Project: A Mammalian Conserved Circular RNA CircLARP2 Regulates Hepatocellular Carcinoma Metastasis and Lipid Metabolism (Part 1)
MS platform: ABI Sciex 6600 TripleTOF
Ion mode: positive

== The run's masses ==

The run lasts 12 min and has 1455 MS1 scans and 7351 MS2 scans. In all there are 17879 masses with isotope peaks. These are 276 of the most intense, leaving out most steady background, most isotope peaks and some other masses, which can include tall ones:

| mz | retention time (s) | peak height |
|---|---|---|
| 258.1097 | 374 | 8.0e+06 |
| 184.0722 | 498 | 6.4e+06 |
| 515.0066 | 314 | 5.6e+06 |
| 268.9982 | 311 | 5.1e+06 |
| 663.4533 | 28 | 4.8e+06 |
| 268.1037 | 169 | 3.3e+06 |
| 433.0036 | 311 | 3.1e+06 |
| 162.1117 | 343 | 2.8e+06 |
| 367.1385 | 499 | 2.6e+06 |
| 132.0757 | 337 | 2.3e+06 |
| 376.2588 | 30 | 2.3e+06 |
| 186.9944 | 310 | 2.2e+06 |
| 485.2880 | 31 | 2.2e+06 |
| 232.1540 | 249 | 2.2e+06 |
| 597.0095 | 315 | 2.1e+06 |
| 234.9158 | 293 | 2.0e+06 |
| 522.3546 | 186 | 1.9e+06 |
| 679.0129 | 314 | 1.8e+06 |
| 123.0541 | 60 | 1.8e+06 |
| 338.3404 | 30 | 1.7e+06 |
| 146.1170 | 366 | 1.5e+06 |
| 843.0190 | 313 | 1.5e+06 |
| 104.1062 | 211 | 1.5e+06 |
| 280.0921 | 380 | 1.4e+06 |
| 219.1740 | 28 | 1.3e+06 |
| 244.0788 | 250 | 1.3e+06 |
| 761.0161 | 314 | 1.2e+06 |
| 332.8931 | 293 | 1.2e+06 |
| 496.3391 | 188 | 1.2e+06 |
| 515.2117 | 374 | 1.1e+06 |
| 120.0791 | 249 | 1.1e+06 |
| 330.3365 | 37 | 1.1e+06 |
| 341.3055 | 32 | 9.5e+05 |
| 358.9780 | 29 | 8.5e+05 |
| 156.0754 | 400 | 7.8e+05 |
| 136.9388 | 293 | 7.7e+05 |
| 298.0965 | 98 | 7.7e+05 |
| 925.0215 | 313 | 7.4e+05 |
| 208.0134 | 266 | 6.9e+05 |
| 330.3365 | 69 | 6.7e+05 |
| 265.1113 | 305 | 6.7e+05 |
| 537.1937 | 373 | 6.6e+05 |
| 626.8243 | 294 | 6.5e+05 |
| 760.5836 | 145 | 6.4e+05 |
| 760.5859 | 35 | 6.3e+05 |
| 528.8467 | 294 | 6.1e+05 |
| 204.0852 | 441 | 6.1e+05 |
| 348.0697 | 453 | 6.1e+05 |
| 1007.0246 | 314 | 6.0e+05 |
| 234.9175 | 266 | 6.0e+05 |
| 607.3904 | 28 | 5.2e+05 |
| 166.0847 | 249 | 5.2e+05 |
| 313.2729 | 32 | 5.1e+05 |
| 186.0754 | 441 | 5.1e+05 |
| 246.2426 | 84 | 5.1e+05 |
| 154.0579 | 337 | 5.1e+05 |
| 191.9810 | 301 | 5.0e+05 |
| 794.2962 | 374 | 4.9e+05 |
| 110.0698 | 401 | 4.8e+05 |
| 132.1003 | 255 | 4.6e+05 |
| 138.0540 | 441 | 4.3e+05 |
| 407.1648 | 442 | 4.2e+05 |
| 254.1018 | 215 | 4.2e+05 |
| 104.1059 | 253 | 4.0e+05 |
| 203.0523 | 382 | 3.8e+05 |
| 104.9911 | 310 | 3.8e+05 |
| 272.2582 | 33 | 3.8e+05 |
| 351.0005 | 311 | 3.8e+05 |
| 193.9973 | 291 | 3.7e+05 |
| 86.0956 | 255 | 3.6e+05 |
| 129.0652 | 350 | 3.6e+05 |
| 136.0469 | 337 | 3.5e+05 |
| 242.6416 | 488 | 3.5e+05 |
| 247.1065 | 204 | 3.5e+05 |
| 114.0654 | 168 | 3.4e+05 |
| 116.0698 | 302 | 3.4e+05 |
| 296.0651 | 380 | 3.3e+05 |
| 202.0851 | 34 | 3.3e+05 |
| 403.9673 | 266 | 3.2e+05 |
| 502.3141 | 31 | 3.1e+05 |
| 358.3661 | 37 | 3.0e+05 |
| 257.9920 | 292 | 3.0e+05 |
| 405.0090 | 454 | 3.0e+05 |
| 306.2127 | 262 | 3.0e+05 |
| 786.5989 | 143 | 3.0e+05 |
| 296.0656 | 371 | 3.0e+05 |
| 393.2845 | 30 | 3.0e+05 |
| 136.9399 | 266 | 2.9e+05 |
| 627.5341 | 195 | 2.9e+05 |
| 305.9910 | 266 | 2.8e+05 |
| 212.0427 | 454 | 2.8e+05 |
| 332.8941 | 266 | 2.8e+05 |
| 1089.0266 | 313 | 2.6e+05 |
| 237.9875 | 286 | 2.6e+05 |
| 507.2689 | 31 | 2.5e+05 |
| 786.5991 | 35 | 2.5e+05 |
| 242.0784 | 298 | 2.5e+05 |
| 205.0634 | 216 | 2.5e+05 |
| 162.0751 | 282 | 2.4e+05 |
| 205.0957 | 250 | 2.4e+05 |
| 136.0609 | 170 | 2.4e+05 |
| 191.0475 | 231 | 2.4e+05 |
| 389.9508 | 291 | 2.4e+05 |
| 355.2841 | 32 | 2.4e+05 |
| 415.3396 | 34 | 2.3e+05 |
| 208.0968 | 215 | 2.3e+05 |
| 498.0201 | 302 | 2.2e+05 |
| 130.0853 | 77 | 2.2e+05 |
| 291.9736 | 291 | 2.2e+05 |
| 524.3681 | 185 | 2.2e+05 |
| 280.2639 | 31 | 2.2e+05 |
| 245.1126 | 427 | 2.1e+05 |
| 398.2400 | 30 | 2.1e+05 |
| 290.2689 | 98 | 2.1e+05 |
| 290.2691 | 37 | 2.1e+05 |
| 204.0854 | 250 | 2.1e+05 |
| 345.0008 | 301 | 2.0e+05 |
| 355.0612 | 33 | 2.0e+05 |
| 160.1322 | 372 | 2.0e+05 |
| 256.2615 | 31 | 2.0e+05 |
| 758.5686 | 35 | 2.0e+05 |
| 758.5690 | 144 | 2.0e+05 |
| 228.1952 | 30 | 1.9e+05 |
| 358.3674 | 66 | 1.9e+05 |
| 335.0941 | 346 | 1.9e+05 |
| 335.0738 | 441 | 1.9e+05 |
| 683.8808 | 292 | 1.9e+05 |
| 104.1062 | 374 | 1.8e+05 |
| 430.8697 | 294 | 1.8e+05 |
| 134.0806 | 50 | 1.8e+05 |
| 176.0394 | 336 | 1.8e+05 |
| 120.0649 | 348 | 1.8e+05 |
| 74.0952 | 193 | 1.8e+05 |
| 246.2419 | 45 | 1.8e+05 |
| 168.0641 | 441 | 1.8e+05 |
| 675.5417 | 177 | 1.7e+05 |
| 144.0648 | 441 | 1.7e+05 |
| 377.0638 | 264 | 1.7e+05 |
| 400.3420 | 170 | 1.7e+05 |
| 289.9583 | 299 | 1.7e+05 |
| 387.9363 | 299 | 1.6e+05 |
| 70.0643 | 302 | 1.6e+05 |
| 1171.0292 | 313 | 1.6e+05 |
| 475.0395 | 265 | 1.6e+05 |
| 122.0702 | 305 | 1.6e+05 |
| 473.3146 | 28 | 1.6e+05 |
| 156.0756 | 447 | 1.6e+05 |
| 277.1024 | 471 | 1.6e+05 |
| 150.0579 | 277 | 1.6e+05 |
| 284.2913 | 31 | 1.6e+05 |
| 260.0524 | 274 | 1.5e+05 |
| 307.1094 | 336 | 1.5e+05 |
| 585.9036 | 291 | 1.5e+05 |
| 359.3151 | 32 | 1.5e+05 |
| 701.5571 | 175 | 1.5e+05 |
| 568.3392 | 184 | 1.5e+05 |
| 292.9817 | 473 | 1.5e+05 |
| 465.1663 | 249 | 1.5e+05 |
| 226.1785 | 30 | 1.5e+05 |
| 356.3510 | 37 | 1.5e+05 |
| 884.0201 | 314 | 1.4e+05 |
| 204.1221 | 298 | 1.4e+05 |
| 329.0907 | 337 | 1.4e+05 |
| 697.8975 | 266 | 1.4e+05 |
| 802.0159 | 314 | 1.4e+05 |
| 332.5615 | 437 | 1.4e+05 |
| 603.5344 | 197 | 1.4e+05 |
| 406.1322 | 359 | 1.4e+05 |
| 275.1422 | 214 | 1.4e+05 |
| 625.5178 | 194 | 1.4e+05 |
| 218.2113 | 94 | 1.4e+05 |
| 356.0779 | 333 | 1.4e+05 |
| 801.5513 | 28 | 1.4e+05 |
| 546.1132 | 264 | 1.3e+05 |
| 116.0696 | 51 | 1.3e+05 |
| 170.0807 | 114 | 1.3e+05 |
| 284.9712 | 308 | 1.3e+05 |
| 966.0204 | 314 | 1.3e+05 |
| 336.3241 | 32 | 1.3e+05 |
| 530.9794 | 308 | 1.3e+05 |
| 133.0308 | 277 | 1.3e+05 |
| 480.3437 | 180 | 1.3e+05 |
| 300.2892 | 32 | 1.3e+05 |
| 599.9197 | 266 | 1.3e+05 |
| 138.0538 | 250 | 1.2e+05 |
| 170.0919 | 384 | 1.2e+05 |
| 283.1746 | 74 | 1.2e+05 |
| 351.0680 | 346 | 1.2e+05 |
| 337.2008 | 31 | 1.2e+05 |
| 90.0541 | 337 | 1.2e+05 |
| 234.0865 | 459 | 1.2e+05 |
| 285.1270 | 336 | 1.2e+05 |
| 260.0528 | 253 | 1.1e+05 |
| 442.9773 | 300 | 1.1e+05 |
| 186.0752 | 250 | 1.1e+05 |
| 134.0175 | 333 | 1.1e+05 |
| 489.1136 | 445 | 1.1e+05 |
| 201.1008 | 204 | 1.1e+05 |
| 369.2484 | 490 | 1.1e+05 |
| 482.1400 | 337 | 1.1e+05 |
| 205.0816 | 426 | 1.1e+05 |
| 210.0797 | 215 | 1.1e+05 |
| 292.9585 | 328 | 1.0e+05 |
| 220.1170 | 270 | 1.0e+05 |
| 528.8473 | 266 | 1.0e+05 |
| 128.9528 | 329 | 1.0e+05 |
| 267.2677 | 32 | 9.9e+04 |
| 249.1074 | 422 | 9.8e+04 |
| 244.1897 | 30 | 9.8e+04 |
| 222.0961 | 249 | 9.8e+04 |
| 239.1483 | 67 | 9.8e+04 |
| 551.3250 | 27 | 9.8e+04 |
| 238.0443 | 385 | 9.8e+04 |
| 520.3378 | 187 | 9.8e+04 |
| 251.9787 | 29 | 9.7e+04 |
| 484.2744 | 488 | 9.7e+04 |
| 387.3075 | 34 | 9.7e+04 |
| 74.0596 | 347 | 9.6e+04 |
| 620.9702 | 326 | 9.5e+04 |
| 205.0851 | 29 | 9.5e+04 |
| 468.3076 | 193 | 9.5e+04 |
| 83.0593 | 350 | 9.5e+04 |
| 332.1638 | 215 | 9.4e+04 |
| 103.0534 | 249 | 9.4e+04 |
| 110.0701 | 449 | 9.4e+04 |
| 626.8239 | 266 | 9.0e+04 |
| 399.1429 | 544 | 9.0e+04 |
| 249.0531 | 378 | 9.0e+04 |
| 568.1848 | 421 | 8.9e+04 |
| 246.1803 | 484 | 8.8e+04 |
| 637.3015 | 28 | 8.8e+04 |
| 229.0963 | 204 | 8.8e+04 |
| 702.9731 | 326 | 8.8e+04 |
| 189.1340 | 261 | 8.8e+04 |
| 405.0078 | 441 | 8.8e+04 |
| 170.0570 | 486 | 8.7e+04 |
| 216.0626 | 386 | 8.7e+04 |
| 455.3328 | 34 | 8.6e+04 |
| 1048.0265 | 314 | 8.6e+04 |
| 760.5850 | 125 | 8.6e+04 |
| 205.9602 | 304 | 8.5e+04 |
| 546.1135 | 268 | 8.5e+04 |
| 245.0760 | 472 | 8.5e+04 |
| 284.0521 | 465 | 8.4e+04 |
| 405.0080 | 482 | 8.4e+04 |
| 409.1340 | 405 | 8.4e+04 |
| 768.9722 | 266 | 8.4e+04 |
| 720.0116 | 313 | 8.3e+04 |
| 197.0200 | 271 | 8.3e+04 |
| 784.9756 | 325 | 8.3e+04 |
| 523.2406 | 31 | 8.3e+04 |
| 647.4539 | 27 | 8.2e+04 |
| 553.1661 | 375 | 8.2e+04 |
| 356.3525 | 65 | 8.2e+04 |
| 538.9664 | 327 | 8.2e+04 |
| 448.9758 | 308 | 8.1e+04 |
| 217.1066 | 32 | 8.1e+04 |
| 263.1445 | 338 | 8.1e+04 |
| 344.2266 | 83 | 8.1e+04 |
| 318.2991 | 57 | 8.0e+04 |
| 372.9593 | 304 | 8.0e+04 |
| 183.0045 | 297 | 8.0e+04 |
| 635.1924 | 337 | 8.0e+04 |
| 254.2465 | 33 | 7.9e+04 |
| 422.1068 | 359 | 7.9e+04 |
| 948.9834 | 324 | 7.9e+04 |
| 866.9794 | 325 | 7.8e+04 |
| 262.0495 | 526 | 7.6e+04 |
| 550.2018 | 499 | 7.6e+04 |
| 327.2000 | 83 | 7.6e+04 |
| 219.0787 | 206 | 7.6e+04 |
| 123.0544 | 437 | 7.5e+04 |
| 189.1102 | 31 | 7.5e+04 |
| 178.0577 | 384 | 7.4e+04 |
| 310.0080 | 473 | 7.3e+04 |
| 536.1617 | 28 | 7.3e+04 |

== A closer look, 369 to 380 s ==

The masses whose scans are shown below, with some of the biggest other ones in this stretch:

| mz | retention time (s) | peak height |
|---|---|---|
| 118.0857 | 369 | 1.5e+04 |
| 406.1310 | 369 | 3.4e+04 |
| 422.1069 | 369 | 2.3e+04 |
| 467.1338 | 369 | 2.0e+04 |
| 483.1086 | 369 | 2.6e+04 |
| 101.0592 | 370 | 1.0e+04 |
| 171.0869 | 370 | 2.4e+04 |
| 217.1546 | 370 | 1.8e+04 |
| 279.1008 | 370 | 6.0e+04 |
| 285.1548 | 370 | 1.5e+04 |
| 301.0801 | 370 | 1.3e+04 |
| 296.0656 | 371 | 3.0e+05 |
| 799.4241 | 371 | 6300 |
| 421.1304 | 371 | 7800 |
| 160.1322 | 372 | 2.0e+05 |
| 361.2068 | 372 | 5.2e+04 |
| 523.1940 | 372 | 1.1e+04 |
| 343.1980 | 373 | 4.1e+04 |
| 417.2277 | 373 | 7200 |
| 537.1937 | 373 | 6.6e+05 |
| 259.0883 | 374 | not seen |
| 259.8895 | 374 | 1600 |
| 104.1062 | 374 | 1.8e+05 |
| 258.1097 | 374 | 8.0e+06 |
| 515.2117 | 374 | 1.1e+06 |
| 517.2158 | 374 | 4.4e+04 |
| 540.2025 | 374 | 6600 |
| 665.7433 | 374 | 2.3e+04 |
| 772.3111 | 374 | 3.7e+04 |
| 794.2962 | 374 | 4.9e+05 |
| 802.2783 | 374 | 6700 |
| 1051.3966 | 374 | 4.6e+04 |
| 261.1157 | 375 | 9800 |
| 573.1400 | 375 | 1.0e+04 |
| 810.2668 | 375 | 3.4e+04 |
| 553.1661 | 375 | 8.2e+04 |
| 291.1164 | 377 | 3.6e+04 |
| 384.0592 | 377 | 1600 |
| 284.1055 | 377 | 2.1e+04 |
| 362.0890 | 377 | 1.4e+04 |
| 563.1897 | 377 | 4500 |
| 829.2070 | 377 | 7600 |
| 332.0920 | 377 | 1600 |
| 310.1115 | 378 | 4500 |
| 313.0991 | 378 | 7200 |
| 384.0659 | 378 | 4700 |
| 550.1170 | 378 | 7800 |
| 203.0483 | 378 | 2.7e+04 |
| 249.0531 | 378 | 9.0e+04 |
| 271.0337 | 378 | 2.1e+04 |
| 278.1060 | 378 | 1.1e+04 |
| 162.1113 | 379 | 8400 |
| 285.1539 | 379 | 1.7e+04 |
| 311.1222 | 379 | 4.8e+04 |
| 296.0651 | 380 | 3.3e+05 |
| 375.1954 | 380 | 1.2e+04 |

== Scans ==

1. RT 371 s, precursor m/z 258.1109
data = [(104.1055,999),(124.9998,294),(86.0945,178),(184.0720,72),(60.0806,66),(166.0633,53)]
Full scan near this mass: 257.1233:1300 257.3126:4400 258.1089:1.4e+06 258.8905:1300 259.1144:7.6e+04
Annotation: C8H20NO6P, seen as [M+H]+. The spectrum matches Glycero-3-phosphocholine, C[N+](C)(C)CCOP(=O)([O-])OCC(O)CO (MSI level 2).
Peak assignments:
  m/z 60.0806 C3H10N+ loss of C5H11O6P
  m/z 104.1055 C5H14NO+ loss of C3H7O5P
  m/z 124.9998 C2H6O4P+ loss of C6H15NO2
  m/z 166.0633 C5H13NO3P+ loss of C3H8O3
  m/z 184.0720 C5H15NO4P+ loss of C3H6O2

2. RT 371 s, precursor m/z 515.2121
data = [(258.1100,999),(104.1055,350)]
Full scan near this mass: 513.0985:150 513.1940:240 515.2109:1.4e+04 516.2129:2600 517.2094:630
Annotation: Elutes with scan 1, and together they fit one molecule, C8H20NO6P, as [M+H]+ there and [2M+H]+ here. The ion is then C16H41N2O12P2+.
Peak assignments:
  m/z 104.1055 C5H14NO+

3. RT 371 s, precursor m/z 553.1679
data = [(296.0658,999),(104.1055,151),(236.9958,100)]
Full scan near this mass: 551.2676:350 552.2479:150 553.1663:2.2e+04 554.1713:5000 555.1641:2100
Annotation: Appears at about the same time as scan 1, and together they fit one molecule, C8H20NO6P, as [M+H]+ there and [2M+K]+ here. That would make the ion C16H40KN2O12P2+.
Peak assignments:
  m/z 104.1055 C5H14NO+

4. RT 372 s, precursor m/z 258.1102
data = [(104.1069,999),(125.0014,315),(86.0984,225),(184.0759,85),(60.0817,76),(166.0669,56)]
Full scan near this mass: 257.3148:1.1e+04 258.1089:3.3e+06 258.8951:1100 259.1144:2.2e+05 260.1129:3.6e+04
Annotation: [M+H]+, C8H20NO6P, [N+](C)(C)(C)CCOP(=O)([O-])OCC(O)CO, Glycero-3-phosphocholine [level 2] A positional isomer or stereoisomer could give the same spectrum.
Peak assignments:
  m/z 60.0817 C3H10N+ loss of C5H11O6P
  m/z 104.1069 C5H14NO+ loss of C3H7O5P

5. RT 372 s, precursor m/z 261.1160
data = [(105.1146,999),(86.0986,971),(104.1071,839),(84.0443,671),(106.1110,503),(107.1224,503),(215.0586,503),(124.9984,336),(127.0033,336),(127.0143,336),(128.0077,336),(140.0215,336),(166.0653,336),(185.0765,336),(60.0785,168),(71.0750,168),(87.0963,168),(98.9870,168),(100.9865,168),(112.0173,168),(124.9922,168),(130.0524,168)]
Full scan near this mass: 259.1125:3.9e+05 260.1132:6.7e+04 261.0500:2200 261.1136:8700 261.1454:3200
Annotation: By mass alone: 105.1146 C3H13N4+. The spectrum may be mixed.

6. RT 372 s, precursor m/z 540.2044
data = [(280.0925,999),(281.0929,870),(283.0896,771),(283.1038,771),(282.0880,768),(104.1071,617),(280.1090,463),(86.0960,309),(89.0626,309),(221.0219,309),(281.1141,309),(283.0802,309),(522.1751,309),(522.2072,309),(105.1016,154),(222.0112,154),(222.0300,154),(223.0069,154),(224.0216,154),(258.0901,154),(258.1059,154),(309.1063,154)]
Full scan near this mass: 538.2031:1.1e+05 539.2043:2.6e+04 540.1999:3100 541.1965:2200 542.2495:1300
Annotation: By mass alone: 105.1016 C4H13N2O+, 104.1071 C5H14NO+, 86.0960 C5H12N+. Often a marker: 104.1071 (choline), 86.0960 (leucine or isoleucine immonium); isomers are possible.

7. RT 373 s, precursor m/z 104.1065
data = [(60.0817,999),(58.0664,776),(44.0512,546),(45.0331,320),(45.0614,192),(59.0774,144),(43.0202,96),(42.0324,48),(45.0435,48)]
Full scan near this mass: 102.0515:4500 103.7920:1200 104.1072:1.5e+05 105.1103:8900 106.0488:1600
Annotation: Comes out with scan 1, whose fragments include this mass, so it may be a piece broken off in the ion source. Without that clue: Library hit: Choline; C5H14NO; [M]+; C[N+](C)(C)CCO. Regioisomers cannot be ruled out by MS2.
Peak assignments:
  m/z 42.0324 C2H4N+
  m/z 45.0331 C2H5O+ loss of C3H9N
  m/z 58.0664 C3H8N+ dimethyliminium
  m/z 60.0817 C3H10N+ protonated trimethylamine

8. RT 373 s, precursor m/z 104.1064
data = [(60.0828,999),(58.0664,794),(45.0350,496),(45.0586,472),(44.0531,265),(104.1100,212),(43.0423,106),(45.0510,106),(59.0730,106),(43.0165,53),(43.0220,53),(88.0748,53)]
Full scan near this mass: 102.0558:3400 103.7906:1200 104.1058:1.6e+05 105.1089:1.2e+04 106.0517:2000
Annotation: Appears at about the same time as scan 1, which has this ion among its fragments, so it may be a piece broken off in the ion source. Without that clue: Putatively Choline (C5H14NO, [M]+): C[N+](C)(C)CCO Isomers are not excluded.
Peak assignments:
  m/z 43.0165 C2H3O+
  m/z 58.0664 C3H8N+ dimethyliminium

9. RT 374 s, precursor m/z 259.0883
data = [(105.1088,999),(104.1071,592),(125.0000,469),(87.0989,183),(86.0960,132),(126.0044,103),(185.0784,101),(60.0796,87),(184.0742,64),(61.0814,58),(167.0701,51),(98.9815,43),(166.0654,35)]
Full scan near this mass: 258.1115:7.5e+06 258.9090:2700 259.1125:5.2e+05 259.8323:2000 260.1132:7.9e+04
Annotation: By mass alone: 104.1071 C5H14NO+, 60.0796 C3H10N+. Often a marker: 104.1071 (choline); isomers are possible.

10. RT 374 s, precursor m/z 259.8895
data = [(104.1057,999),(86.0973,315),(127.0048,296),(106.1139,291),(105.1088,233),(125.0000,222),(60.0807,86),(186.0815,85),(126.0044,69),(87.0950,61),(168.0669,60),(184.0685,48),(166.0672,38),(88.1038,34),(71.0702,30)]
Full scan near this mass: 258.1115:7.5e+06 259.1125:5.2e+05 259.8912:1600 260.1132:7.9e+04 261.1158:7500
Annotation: No confident match or formula. The spectrum may be mixed.

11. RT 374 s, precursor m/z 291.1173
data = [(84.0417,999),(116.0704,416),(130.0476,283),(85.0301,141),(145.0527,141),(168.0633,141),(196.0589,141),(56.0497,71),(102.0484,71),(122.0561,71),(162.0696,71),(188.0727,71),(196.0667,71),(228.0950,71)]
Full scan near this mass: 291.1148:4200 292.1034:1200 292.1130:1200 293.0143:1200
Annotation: Likely formula C11H18N2O7 ([M+H]+, ion C11H19N2O7+).

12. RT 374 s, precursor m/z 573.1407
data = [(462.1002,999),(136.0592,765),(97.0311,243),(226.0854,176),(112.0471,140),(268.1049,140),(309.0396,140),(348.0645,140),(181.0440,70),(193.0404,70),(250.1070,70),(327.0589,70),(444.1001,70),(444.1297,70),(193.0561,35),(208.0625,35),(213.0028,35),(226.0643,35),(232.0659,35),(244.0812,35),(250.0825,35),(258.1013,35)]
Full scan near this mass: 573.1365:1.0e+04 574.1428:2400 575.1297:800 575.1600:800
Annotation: Ion formula C19H26N8O11P+; adduct and structure open.

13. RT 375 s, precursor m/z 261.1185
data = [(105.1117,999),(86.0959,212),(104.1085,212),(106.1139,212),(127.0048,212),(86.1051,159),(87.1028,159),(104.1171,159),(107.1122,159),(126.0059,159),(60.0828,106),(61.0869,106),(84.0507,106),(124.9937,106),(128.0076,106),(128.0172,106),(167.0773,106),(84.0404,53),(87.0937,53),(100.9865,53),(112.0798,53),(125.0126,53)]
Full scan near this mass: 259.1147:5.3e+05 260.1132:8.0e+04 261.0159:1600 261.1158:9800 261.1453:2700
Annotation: By mass alone: 104.1171 C4H14N3+, 86.0959 C5H12N+. Often a marker: 86.0959 (leucine or isoleucine immonium); isomers are possible. The spectrum may be mixed.

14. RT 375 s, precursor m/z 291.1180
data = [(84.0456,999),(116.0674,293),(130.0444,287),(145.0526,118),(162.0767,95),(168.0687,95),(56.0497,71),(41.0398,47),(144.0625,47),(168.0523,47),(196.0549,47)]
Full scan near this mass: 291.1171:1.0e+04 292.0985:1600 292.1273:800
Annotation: Likely formula C11H18N2O7 ([M+H]+, ion C11H19N2O7+). A better scan would help confirm this. (p = 0.93).
Chance of each structure for C11H18N2O7 [M+H]+:
  COC(=O)CCC(NC(=O)CCC(N)C(=O)O)C(=O)O (in silico) 0.19
  COC(=O)C(N)CCC(=O)NC(CCC(=O)O)C(=O)O 0.03
  none of these 0.78
Peak assignments:
  m/z 41.0398 C3H5+
  m/z 56.0497 C3H6N+
  m/z 84.0456 C4H6NO+
  m/z 162.0767 C6H12NO4+ loss of C5H7NO3

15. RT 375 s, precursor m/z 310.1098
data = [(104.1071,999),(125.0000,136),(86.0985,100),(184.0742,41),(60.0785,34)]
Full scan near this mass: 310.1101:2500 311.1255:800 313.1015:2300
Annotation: Tentatively N-acetylneuraminate, CC(=O)NC1C(O)CC(O)(C(=O)O)OC1C(O)C(O)CO (C11H19NO9, [M+H]+). A better scan would help confirm this. (p = 0.51).
Chance of each structure for C11H19NO9 [M+H]+:
  N-acetylneuraminate, CC(=O)NC1C(O)CC(O)(C(=O)O)OC1C(O)C(O)CO 0.51
  Aceneuramic acid, CC(=O)NC(C(O)CC(=O)C(=O)O)C(O)C(O)C(O)CO 0.07
  CC(=O)NC(C(O)C(O)CO)C1OC(O)(C(=O)O)CC1O 0.06
  CC(=O)NC1C(O)CC2(OC1C(O)C(O)CO)OC2(O)O 0.05
  none of these 0.31
Peak assignments:
  m/z 104.1071 C5H14NO+

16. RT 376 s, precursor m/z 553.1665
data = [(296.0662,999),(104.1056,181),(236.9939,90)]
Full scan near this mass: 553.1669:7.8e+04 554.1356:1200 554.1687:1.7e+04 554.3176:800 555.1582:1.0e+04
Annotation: Comes out with scan 1, and together they fit one molecule, C8H20NO6P, as [M+H]+ there and [2M+K]+ here. The ion is then C16H40KN2O12P2+.
Peak assignments:
  m/z 104.1056 C5H14NO+

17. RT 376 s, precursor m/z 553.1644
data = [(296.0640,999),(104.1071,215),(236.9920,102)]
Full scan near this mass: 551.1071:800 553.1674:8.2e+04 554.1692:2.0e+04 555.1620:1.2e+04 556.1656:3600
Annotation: Elutes with scan 1, and together they fit one molecule, C8H20NO6P, as [M+H]+ there and [2M+K]+ here. So this ion is probably C16H40KN2O12P2+.
Peak assignments:
  m/z 104.1071 C5H14NO+

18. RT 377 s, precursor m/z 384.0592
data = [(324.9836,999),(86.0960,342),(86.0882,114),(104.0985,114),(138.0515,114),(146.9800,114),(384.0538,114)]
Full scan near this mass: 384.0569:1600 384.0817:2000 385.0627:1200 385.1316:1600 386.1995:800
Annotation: Neutral losses: C3H9N to 324.9836. By mass alone: 86.0960 C5H12N+. Often a marker: 86.0960 (leucine or isoleucine immonium); isomers are possible. The spectrum may be mixed.

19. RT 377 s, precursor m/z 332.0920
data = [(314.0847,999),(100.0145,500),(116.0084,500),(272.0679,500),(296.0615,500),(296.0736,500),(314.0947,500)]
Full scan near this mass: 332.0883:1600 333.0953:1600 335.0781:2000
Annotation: Best ion formula, uncertain: C11H19NNaO9+. This ion alone may not settle the call. (p = 0.57).
Peak assignments:
  m/z 314.0847 C11H17NNaO8+ loss of H2O

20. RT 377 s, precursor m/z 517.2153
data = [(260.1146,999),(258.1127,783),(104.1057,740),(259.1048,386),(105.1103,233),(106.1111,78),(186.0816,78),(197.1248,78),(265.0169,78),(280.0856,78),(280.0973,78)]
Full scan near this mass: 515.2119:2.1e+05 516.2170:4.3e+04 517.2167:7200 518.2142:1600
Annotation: Best ion formula, uncertain: C16H41N2O12P2+. The selected precursor is its M+2 isotope peak. (p = 0.54)

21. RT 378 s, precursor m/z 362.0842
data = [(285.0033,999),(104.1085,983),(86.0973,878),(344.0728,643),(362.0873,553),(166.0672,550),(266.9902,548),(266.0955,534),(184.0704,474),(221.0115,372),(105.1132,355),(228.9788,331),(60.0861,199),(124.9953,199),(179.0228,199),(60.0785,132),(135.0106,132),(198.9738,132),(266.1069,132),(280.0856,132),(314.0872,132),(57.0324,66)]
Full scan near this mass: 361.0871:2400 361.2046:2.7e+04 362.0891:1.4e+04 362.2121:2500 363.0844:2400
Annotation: Neutral losses: H2O to 344.0728. By mass alone: 86.0973 C5H12N+, 57.0324 C3H5O+.

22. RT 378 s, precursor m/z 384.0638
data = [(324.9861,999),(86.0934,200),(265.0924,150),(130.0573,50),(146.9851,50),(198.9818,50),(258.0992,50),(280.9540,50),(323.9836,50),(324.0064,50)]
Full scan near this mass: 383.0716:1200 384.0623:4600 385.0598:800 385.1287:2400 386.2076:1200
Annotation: Candidate ion formulas, none certain: C16H13F3N3O3S+, score 0.87. Assuming C16H13F3N3O3S+: peaks explained: 324.9861 C13H4F3N2O3S+, 324.0064 C13H5F3N3O2S+, 265.0924 C14H12F3N2+, 198.9818 C9H2F3S+, 146.9851 C3H3N2O3S+.

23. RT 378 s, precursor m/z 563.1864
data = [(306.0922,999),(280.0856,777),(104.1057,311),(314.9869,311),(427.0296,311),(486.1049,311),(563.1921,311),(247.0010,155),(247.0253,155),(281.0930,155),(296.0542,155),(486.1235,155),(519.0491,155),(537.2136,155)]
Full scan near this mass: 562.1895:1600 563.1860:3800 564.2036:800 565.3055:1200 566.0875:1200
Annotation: By mass alone: 104.1057 C5H14NO+. Often a marker: 104.1057 (choline); isomers are possible.

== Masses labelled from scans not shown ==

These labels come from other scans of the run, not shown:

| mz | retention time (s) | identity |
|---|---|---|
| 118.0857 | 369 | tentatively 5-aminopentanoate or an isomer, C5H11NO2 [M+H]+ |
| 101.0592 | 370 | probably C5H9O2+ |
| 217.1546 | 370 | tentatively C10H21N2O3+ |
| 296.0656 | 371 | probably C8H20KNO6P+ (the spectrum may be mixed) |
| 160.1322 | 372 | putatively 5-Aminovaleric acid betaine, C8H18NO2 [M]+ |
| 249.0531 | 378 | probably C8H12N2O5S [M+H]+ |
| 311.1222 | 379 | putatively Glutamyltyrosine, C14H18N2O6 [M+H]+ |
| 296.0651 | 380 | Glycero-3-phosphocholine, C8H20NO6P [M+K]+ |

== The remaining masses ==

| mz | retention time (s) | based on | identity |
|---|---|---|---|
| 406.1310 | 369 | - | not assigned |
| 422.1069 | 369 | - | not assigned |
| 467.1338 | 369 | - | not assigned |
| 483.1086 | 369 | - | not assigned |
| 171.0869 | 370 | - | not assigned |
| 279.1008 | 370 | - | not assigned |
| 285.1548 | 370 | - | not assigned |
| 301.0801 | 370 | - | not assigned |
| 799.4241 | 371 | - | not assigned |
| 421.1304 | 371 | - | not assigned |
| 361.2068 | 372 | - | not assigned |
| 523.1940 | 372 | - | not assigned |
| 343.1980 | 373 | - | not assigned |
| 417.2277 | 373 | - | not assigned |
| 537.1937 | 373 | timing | probably [2M+Na]+ of the molecule that gives 258.1097 (putatively Glycero-3-phosphocholine) |
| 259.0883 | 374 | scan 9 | not assigned |
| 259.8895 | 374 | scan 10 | not assigned |
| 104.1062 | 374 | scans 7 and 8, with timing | putatively Choline, C5H14NO [M]+, though it may just be an in-source fragment of the molecule that gives 258.1097 (putatively Glycero-3-phosphocholine) |
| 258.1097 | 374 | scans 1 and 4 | putatively Glycero-3-phosphocholine, C8H20NO6P [M+H]+ |
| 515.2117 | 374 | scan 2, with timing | probably [2M+H]+ of the molecule that gives 258.1097 (putatively Glycero-3-phosphocholine) |
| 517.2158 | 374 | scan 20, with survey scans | probably an isotope peak of 515.2117 |
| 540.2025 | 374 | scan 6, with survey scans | probably an isotope peak of 537.1937 |
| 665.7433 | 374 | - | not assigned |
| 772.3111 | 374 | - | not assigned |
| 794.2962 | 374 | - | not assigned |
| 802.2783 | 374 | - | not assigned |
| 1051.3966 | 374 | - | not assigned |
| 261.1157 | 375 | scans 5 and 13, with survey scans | probably an isotope peak of 258.1097 |
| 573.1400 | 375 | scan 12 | probably C19H26N8O11P+ |
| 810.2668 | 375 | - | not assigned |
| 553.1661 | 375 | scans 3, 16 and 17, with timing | probably [2M+K]+ of the molecule that gives 258.1097 (putatively Glycero-3-phosphocholine) |
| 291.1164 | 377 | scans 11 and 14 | probably C11H18N2O7 [M+H]+ |
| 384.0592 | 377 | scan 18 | not assigned |
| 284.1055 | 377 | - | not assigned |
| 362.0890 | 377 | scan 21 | not assigned |
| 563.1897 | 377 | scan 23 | not assigned |
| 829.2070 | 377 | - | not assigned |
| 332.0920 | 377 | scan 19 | tentatively C11H19NNaO9+ |
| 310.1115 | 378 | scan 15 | tentatively N-acetylneuraminate, C11H19NO9 [M+H]+ |
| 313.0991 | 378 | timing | probably [M+Na]+ of the molecule that gives 291.1164 (C11H18N2O7) |
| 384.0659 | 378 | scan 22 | not assigned |
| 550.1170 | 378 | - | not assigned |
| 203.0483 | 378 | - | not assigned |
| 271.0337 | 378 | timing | probably [M+Na]+ of the molecule that gives 249.0531 (C8H12N2O5S) |
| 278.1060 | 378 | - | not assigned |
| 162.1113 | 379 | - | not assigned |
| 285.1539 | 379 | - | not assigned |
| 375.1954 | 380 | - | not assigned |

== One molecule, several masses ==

- At 374 s, 4 masses probably come from one molecule, putatively Glycero-3-phosphocholine (C8H20NO6P): 258.1097 [M+H]+, 515.2117 [2M+H]+, 537.1937 [2M+Na]+ and 553.1661 [2M+K]+.
- At 377 s, 2 masses probably come from one molecule, C11H18N2O7: 291.1164 [M+H]+ and 313.0991 [M+Na]+.
- At 378 s, 2 masses probably come from one molecule, C8H12N2O5S: 249.0531 [M+H]+ and 271.0337 [M+Na]+.